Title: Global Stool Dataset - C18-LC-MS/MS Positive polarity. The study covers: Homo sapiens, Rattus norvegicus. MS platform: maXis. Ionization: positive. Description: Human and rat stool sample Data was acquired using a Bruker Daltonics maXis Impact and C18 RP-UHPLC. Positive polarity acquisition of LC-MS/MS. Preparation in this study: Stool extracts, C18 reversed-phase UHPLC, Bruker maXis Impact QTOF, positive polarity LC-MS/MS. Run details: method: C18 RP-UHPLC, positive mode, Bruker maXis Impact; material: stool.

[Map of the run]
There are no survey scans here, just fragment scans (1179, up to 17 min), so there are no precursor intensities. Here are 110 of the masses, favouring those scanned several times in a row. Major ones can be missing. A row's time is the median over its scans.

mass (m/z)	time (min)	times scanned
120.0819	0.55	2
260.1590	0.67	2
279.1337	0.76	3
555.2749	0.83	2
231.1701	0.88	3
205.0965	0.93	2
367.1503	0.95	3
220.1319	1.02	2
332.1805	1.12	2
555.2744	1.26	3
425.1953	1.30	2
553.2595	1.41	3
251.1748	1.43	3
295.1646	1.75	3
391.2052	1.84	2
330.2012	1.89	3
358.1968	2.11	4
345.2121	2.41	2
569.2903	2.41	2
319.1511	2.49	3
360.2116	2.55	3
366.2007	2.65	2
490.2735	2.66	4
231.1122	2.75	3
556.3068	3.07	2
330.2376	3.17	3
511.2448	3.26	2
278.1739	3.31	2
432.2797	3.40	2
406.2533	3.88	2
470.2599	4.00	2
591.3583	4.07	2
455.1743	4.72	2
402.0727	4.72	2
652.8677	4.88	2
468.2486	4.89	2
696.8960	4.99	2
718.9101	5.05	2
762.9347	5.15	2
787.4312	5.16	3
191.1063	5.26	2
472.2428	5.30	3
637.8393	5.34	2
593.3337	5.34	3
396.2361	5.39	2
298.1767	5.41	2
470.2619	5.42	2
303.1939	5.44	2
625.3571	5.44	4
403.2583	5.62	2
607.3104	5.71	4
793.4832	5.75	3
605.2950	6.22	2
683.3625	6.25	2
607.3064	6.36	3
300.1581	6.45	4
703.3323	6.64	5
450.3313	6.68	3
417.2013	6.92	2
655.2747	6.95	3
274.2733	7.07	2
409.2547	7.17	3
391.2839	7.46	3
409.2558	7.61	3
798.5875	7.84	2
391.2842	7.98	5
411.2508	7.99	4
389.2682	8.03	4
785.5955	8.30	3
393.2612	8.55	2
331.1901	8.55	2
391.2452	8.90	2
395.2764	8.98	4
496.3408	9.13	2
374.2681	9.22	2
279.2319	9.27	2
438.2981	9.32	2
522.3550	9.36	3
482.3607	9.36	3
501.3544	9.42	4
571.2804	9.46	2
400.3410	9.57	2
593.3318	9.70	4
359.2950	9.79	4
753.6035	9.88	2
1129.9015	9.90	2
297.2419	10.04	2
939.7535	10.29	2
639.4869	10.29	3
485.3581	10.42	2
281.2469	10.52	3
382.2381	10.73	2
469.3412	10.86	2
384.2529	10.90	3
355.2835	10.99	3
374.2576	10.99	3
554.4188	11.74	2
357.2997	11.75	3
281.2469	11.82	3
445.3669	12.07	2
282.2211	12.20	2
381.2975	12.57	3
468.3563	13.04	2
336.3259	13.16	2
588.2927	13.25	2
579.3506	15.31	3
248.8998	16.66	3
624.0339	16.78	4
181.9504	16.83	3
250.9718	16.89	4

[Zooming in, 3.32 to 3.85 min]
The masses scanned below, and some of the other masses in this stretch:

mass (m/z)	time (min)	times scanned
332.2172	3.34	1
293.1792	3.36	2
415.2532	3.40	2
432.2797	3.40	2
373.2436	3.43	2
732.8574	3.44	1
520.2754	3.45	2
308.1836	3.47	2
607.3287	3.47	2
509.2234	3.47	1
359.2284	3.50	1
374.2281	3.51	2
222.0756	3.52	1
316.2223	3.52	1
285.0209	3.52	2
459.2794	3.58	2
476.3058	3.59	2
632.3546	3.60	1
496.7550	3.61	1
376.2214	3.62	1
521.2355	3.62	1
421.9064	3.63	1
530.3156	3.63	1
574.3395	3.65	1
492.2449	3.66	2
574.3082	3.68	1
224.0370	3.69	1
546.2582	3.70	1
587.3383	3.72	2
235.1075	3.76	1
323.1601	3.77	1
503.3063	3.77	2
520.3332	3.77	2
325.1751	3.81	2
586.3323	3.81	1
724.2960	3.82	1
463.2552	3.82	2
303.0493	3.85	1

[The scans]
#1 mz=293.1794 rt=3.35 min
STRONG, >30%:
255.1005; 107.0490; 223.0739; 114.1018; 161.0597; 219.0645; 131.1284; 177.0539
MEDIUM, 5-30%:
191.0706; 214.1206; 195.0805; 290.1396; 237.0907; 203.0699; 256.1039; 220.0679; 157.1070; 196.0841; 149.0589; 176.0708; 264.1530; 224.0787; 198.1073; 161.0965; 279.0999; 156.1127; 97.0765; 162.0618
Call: By mass alone: 131.1284 C5H15N4+, 114.1018 C5H12N3+, 97.0765 C5H9N2+. Formula: undetermined. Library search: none.

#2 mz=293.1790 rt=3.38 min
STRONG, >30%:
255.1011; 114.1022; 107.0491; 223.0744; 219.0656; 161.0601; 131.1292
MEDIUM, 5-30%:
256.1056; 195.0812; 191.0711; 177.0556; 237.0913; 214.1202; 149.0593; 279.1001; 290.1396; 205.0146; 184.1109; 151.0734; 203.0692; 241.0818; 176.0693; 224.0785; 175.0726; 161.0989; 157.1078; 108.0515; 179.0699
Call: By mass alone: 131.1292 C5H15N4+. Formula: undetermined. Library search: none.

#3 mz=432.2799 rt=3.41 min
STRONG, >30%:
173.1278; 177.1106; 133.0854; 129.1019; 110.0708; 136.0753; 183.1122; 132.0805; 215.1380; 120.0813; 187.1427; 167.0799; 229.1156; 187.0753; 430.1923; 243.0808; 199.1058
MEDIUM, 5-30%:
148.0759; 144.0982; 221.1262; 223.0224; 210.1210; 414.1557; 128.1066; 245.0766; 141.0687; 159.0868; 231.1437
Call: Ion formula C18H42NO10+; adduct and structure open. This scan alone may not settle the call. Much of the strong signal is not assigned to this ion.

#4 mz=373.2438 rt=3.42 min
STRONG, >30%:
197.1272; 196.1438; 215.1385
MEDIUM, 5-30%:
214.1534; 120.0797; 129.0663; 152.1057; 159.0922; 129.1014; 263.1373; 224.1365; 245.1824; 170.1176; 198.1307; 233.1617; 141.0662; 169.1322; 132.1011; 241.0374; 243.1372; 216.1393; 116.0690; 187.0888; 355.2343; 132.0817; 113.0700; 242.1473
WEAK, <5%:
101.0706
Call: Tentatively Gln-Ile-Leu, CCC(C)C(NC(=O)C(N)CCC(N)=O)C(=O)NC(CC(C)C)C(=O)O or a related isomer (C17H32N4O5, [M+H]+).
Annotated peaks: m/z 101.0706 C4H9N2O+; m/z 113.0700 C5H9N2O+; m/z 120.0797 C8H10N+; m/z 129.0663 C5H9N2O2+; m/z 129.1014 C6H13N2O+; m/z 132.1011 C6H14NO2+; m/z 141.0662 C6H9N2O2+; m/z 159.0922 C10H11N2+; m/z 169.1322 C9H17N2O+; m/z 170.1176 C9H16NO2+; m/z 196.1438 C10H18N3O+ (loss of C7H15NO4); m/z 197.1272 C10H17N2O2+ (loss of C7H16N2O3); m/z 214.1534 C10H20N3O2+ (loss of C7H13NO3); m/z 215.1385 C10H19N2O3+ (loss of C7H14N2O2); m/z 263.1373 C14H19N2O3+; m/z 355.2343 C17H31N4O4+ (loss of H2O)

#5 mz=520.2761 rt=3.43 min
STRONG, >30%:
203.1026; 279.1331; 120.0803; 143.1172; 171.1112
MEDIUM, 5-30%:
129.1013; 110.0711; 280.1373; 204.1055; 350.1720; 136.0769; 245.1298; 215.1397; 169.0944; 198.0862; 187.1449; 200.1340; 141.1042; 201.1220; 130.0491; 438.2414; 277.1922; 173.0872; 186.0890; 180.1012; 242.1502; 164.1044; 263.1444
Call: Tentative composition C25H38N5O7+.
Annotated peaks: m/z 110.0711 C5H8N3+; m/z 120.0803 C8H10N+; m/z 129.1013 C6H13N2O+; m/z 130.0491 C5H8NO3+; m/z 143.1172 C7H15N2O+; m/z 169.0944 C6H11N5O+•; m/z 180.1012 C10H14NO2+; m/z 198.0862 C8H12N3O3+; m/z 201.1220 C9H17N2O3+; m/z 203.1026 C8H15N2O4+; m/z 215.1397 C10H19N2O3+; m/z 242.1502 C11H20N3O3+; m/z 277.1922 C16H25N2O2+; m/z 279.1331 C14H19N2O4+

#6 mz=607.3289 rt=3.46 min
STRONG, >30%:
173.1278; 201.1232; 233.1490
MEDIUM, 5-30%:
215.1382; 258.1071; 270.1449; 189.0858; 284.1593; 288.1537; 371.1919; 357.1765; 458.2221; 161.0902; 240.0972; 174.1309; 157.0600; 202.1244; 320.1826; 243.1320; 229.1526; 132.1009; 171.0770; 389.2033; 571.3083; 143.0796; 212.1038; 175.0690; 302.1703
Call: C25H47N6O11+; most likely C25H46N6O11 as [M+H]+. No structure assigned. Class: Carboxylic acids and derivatives.
Annotated peaks: m/z 132.1009 C6H14NO2+; m/z 157.0600 C6H9N2O3+; m/z 171.0770 C7H11N2O3+; m/z 173.1278 C8H17N2O2+; m/z 189.0858 C7H13N2O4+; m/z 201.1232 C9H17N2O3+; m/z 215.1382 C10H19N2O3+; m/z 240.0972 C10H14N3O4+; m/z 258.1071 C10H16N3O5+; m/z 270.1449 C12H20N3O4+; m/z 284.1593 C13H22N3O4+; m/z 288.1537 C12H22N3O5+; m/z 302.1703 C13H24N3O5+; m/z 458.2221 C19H32N5O8+ (loss of C6H15NO3); m/z 571.3083 C25H43N6O9+ (loss of 2 H2O)

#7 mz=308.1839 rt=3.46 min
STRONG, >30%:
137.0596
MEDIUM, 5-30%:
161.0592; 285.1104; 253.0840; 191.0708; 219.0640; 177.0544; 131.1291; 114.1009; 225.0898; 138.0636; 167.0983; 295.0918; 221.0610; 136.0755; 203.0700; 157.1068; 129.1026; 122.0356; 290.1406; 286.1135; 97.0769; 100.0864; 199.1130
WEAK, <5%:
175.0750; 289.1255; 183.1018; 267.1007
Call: By mass alone: 131.1291 C5H15N4+, 129.1026 C6H13N2O+, 100.0864 C4H10N3+. Formula candidates: C17H26NO4+ 0.19. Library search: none.

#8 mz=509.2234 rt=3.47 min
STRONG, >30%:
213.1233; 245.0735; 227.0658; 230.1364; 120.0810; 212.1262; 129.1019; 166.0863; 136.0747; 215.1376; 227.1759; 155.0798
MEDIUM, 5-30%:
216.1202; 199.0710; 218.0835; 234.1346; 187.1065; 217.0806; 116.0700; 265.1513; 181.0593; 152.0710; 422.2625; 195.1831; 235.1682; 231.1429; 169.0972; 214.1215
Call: By mass alone: 152.0710 C8H10NO2+, 120.0810 C8H10N+, 116.0700 C5H10NO2+. Often a marker: 120.0810 (phenylalanine immonium); isomers are possible. Formula: undetermined. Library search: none.

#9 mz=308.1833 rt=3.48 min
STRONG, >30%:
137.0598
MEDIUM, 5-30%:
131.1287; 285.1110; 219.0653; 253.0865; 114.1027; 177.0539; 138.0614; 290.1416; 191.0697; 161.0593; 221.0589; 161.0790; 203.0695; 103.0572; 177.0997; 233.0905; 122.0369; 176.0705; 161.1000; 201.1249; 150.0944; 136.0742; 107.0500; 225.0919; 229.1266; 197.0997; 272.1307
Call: By mass alone: 131.1287 C5H15N4+. Formula candidates: C17H26NO4+ 0.12. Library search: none.

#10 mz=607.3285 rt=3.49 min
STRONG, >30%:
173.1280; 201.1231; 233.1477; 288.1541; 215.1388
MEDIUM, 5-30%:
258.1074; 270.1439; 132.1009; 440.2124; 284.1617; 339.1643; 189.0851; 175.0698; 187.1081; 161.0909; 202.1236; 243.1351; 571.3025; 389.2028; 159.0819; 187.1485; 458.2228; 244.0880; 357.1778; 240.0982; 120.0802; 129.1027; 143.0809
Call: C25H47N6O11+; most likely C25H46N6O11 as [M+H]+. No structure assigned. Class: Carboxylic acids and derivatives.
Annotated peaks: m/z 120.0802 C8H10N+; m/z 129.1027 C6H13N2O+; m/z 132.1009 C6H14NO2+; m/z 143.0809 C6H11N2O2+; m/z 161.0909 C6H13N2O3+; m/z 173.1280 C8H17N2O2+; m/z 187.1081 C8H15N2O3+; m/z 187.1485 C14H19+; m/z 201.1231 C9H17N2O3+; m/z 215.1388 C10H19N2O3+; m/z 240.0982 C10H14N3O4+; m/z 243.1351 C12H15N6+; m/z 258.1074 C10H16N3O5+; m/z 270.1439 C12H20N3O4+; m/z 288.1541 C12H22N3O5+; m/z 440.2124 C18H34NO11+ (loss of C7H13N5); m/z 458.2228 C19H32N5O8+ (loss of C6H15NO3)

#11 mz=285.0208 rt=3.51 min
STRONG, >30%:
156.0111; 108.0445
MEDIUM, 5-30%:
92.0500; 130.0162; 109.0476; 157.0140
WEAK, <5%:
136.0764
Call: Tentative: Sulfachloropyridazine (C10H9ClN4O2S, [M+H]+), Nc1ccc(S(=O)(=O)Nc2ccc(Cl)nn2)cc1, or a close isomer. The isomer Sulfaclozine (Nc1ccc(S(=O)(=O)Nc2cncc(Cl)n2)cc1) fits about as well. Class: Benzenoids > Benzene and substituted derivatives.
Annotated peaks: m/z 92.0500 C6H6N+ (loss of C4H4ClN3O2S); m/z 108.0445 C6H6NO+ (loss of C4H4ClN3OS); m/z 130.0162 C4H5ClN3+ (loss of C6H5NO2S); m/z 156.0111 C6H6NO2S+ (loss of C4H4ClN3)

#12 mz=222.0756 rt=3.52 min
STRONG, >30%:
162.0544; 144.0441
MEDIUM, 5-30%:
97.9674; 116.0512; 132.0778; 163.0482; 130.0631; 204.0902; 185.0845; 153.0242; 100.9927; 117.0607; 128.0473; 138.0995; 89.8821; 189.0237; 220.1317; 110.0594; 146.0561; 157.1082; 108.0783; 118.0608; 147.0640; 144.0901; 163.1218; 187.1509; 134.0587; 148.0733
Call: C11H12NO4+; most likely C11H11NO4 as [M+H]+. No structure assigned. Much of the strong signal is not assigned to this ion.

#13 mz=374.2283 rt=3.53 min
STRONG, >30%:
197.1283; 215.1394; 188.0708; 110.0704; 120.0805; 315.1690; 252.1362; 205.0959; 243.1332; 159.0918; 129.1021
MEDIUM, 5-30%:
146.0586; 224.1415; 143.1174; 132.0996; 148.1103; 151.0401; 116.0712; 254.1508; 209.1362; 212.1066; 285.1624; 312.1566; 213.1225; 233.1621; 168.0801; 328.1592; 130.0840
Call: Tentative composition C17H32N3O6+.
Structure candidates for C17H31N3O6 [M+H]+, most likely first: Glu-Ile-Leu, CCC(C)C(NC(=O)C(N)CCC(=O)O)C(=O)NC(CC(C)C)C(=O)O: 0.12; CC(C)CC(NC(=O)C(CC(C)C)NC(=O)CCC(N)C(=O)O)C(=O)O: 0.07; Glu-Leu-Ile, CCC(C)C(NC(=O)C(CC(C)C)NC(=O)C(N)CCC(=O)O)C(=O)O: 0.06; Glu-Leu-Leu, CC(C)CC(NC(=O)C(CC(C)C)NC(=O)C(N)CCC(=O)O)C(=O)O: 0.05; not listed: 0.70
Annotated peaks: m/z 110.0704 C5H8N3+; m/z 116.0712 C5H10NO2+; m/z 120.0805 C8H10N+; m/z 129.1021 C6H13N2O+; m/z 143.1174 C7H15N2O+; m/z 159.0918 C10H11N2+; m/z 168.0801 C12H10N+; m/z 188.0708 C11H10NO2+; m/z 197.1283 C10H17N2O2+ (loss of C7H15NO4); m/z 205.0959 C11H13N2O2+; m/z 212.1066 C14H14NO+; m/z 213.1225 C10H17N2O3+ (loss of C7H15NO3); m/z 215.1394 C10H19N2O3+ (loss of C7H13NO3); m/z 224.1415 C16H18N+; m/z 243.1332 C11H19N2O4+ (loss of C6H13NO2); m/z 252.1362 C14H20O4+•

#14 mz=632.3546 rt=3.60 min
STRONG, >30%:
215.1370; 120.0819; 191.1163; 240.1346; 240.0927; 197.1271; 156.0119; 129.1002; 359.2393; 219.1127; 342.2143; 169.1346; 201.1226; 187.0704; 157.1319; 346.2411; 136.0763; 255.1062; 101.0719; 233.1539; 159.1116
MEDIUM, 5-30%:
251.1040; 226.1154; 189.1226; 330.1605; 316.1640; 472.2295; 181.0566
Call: By mass alone: 136.0763 C8H10NO+. Often a marker: 136.0763 (tyrosine immonium); isomers are possible. Formula: undetermined. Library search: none.

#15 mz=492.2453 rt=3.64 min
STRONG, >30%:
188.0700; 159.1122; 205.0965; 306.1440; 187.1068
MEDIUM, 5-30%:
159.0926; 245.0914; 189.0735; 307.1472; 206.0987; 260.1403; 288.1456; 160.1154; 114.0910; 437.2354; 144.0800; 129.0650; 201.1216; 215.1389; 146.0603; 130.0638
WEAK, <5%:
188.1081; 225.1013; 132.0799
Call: C23H34N5O7+; most likely C23H33N5O7 as [M+H]+. No structure assigned.
Structure candidates for C23H33N5O7 [M+H]+, most likely first: CC(C)C(NC(=O)C(N)CO)C(=O)NC(C(=O)NC(Cc1c[nH]c2ccccc12)C(=O)O)C(C)O (in silico): 0.18; not listed: 0.82
Annotated peaks: m/z 114.0910 C6H12NO+; m/z 129.0650 C5H9N2O2+; m/z 130.0638 C9H8N+; m/z 132.0799 C9H10N+; m/z 144.0800 C10H10N+; m/z 146.0603 C9H8NO+; m/z 159.1122 C7H15N2O2+; m/z 187.1068 C8H15N2O3+; m/z 188.0700 C11H10NO2+; m/z 205.0965 C11H13N2O2+; m/z 215.1389 C10H19N2O3+; m/z 225.1013 C14H13N2O+; m/z 245.0914 C13H13N2O3+; m/z 288.1456 C14H18N5O2+; m/z 306.1440 C15H20N3O4+ (loss of C8H14N2O3)

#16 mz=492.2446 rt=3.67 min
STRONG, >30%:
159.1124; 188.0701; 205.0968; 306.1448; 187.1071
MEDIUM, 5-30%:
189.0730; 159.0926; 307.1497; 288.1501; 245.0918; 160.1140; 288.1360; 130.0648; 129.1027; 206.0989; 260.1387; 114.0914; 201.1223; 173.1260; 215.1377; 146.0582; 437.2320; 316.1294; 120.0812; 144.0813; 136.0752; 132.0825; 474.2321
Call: C23H34N5O7+; most likely C23H33N5O7 as [M+H]+. No structure assigned.
Structure candidates for C23H33N5O7 [M+H]+, most likely first: CC(C)C(NC(=O)C(N)CO)C(=O)NC(C(=O)NC(Cc1c[nH]c2ccccc12)C(=O)O)C(C)O (in silico): 0.18; not listed: 0.82
Annotated peaks: m/z 114.0914 C6H12NO+; m/z 120.0812 C8H10N+; m/z 129.1027 C6H13N2O+; m/z 130.0648 C9H8N+; m/z 136.0752 C8H10NO+; m/z 144.0813 C10H10N+; m/z 159.1124 C7H15N2O2+; m/z 187.1071 C8H15N2O3+; m/z 188.0701 C11H10NO2+; m/z 201.1223 C9H17N2O3+; m/z 205.0968 C11H13N2O2+; m/z 215.1377 C10H19N2O3+; m/z 245.0918 C13H13N2O3+; m/z 260.1387 C14H18N3O2+; m/z 288.1360 C20H18NO+; m/z 288.1501 C7H22N5O7+; m/z 306.1448 C15H20N3O4+ (loss of C8H14N2O3); m/z 316.1294 C16H18N3O4+ (loss of C7H16N2O3); m/z 474.2321 C23H32N5O6+ (loss of H2O)

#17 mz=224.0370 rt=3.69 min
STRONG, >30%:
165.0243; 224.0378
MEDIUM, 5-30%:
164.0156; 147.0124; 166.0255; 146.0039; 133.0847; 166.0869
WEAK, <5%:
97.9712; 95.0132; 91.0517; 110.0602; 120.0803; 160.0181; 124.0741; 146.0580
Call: C10H10NO3S+; most likely C10H9NO3S as [M+H]+. No structure assigned.
Annotated peaks: m/z 95.0132 C5H3O2+ (loss of C5H7NOS); m/z 110.0602 C6H8NO+ (loss of C4H2O2S); m/z 120.0803 C8H10N+ (loss of C2O3S); m/z 147.0124 C8H5NS+•; m/z 164.0156 C8H6NOS+ (loss of C2H4O2); m/z 165.0243 C8H7NOS+•; m/z 224.0378 C10H10NO3S+ (precursor)

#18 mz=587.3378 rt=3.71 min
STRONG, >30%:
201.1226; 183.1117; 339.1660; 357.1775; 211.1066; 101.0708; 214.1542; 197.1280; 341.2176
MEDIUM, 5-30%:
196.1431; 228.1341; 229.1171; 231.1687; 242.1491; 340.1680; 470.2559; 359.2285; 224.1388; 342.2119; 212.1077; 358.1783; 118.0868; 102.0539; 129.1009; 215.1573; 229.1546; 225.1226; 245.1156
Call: C26H47N6O9+; most likely C26H46N6O9 as [M+H]+. No structure assigned. Class: Carboxylic acids and derivatives.
Annotated peaks: m/z 101.0708 C4H9N2O+; m/z 102.0539 C4H8NO2+; m/z 118.0868 C5H12NO2+; m/z 183.1117 C9H15N2O2+; m/z 196.1431 C10H18N3O+; m/z 197.1280 C10H17N2O2+; m/z 201.1226 C9H17N2O3+; m/z 211.1066 C10H15N2O3+; m/z 214.1542 C10H20N3O2+; m/z 224.1388 C11H18N3O2+; m/z 225.1226 C11H17N2O3+; m/z 228.1341 C10H18N3O3+; m/z 229.1171 C10H17N2O4+; m/z 229.1546 C11H21N2O3+; m/z 231.1687 C11H23N2O3+; m/z 242.1491 C11H20N3O3+; m/z 245.1156 C15H17O3+; m/z 359.2285 C16H31N4O5+

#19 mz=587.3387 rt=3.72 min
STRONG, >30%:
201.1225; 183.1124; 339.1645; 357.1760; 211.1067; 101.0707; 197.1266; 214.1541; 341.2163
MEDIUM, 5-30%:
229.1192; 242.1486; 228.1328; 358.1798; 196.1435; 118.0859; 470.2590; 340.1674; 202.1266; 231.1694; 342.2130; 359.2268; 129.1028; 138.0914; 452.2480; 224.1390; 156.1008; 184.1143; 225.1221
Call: C26H47N6O9+; most likely C26H46N6O9 as [M+H]+. No structure assigned. Class: Carboxylic acids and derivatives.
Annotated peaks: m/z 101.0707 C4H9N2O+; m/z 118.0859 C5H12NO2+; m/z 129.1028 C6H13N2O+; m/z 138.0914 C8H12NO+; m/z 156.1008 C8H14NO2+; m/z 183.1124 C9H15N2O2+; m/z 196.1435 C10H18N3O+; m/z 197.1266 C8H15N5O+•; m/z 201.1225 C9H17N2O3+; m/z 211.1067 C10H15N2O3+; m/z 214.1541 C10H20N3O2+; m/z 224.1390 C11H18N3O2+; m/z 225.1221 C11H17N2O3+; m/z 228.1328 C10H18N3O3+; m/z 231.1694 C11H23N2O3+; m/z 242.1486 C11H20N3O3+; m/z 357.1760 C15H25N4O6+; m/z 359.2268 C16H31N4O5+; m/z 452.2480 C21H34N5O6+ (loss of C5H13NO3); m/z 470.2590 C21H36N5O7+ (loss of C5H11NO2)

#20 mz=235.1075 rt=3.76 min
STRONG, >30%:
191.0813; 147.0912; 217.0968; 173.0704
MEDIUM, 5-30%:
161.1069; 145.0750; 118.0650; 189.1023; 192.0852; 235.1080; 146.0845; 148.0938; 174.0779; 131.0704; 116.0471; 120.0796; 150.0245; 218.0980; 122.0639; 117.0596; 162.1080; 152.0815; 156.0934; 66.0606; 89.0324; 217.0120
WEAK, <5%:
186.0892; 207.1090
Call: Ion formula C12H15N2O3+; adduct and structure open.
Annotated peaks: m/z 118.0650 C8H8N+ (loss of C4H7NO3); m/z 120.0796 C8H10N+ (loss of C4H5NO3); m/z 131.0704 C6H11O3+ (loss of C6H4N2); m/z 145.0750 C9H9N2+ (loss of C3H6O3); m/z 146.0845 C9H10N2+•; m/z 147.0912 C9H11N2+ (loss of C3H4O3); m/z 161.1069 C10H13N2+ (loss of C2H2O3); m/z 173.0704 C10H9N2O+ (loss of C2H6O2); m/z 189.1023 C11H13N2O+ (loss of CH2O2); m/z 191.0813 C10H11N2O2+ (loss of C2H4O); m/z 217.0968 C12H13N2O2+ (loss of H2O); m/z 235.1080 C12H15N2O3+ (precursor)

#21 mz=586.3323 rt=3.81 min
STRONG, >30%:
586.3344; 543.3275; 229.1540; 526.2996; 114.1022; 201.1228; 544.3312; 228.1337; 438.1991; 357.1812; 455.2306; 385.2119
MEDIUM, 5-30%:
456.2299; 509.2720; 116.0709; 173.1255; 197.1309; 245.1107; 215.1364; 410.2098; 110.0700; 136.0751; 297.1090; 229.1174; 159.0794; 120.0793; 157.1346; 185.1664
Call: Losses from the precursor: HNCO to 543.3275. By mass alone: 116.0709 C5H10NO2+. Formula: undetermined. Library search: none.

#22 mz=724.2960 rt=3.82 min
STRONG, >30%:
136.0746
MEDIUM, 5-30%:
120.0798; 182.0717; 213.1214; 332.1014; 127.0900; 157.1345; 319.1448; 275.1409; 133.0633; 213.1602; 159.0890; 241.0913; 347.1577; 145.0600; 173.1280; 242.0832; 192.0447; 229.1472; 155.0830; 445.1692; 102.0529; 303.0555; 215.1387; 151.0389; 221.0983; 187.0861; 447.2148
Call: By mass alone: 145.0600 C5H9N2O3+, 120.0798 C8H10N+. Often a marker: 120.0798 (phenylalanine immonium); isomers are possible. Formula: undetermined. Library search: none.

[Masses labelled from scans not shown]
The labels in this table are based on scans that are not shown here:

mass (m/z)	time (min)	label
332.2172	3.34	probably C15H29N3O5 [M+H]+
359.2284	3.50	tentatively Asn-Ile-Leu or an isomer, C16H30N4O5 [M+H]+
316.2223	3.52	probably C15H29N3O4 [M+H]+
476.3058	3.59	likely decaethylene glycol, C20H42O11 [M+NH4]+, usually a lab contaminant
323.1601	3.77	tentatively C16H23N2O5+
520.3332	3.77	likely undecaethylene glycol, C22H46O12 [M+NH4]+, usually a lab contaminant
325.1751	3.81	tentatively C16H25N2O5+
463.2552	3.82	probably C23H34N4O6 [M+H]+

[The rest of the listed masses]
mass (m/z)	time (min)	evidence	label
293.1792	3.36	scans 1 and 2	unknown
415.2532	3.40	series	likely a PEG-type polymer or detergent, one of a series 44.026 Da apart in neutral mass
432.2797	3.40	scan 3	probably C18H42NO10+ (the spectrum may be mixed), in a PEG-type series, so probably a contaminant
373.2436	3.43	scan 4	tentatively Gln-Ile-Leu or an isomer, C17H32N4O5 [M+H]+
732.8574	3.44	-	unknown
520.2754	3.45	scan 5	tentatively C25H38N5O7+
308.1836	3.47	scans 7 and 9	unknown
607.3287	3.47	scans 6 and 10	probably C25H46N6O11 [M+H]+
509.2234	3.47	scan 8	unknown
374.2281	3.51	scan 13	tentatively C17H32N3O6+
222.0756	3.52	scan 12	probably C11H11NO4 [M+H]+ (the spectrum may be mixed)
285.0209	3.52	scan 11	tentatively Sulfachloropyridazine or an isomer, C10H9ClN4O2S [M+H]+, often an added standard
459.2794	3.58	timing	probably [M+H]+ of the molecule that gives 476.3058 (likely decaethylene glycol), usually a lab contaminant
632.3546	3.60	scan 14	unknown
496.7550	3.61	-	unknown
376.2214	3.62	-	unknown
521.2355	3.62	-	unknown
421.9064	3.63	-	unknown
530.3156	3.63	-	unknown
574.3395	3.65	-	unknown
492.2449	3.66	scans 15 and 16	probably C23H33N5O7 [M+H]+
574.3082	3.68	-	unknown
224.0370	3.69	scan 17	probably C10H9NO3S [M+H]+
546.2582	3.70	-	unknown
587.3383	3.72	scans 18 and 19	probably C26H46N6O9 [M+H]+
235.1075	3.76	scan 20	C12H15N2O3+
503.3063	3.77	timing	probably [M+H]+ of the molecule that gives 520.3332 (likely undecaethylene glycol), usually a lab contaminant
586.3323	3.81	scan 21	unknown
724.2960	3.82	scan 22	unknown
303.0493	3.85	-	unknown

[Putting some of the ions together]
- At 3.59 min, 2 masses probably come from one molecule, likely decaethylene glycol (C20H42O11), usually a lab contaminant: 476.3058 [M+NH4]+ and 459.2794 [M+H]+.
- At 3.77 min, 2 masses probably come from one molecule, likely undecaethylene glycol (C22H46O12), usually a lab contaminant: 520.3332 [M+NH4]+ and 503.3063 [M+H]+.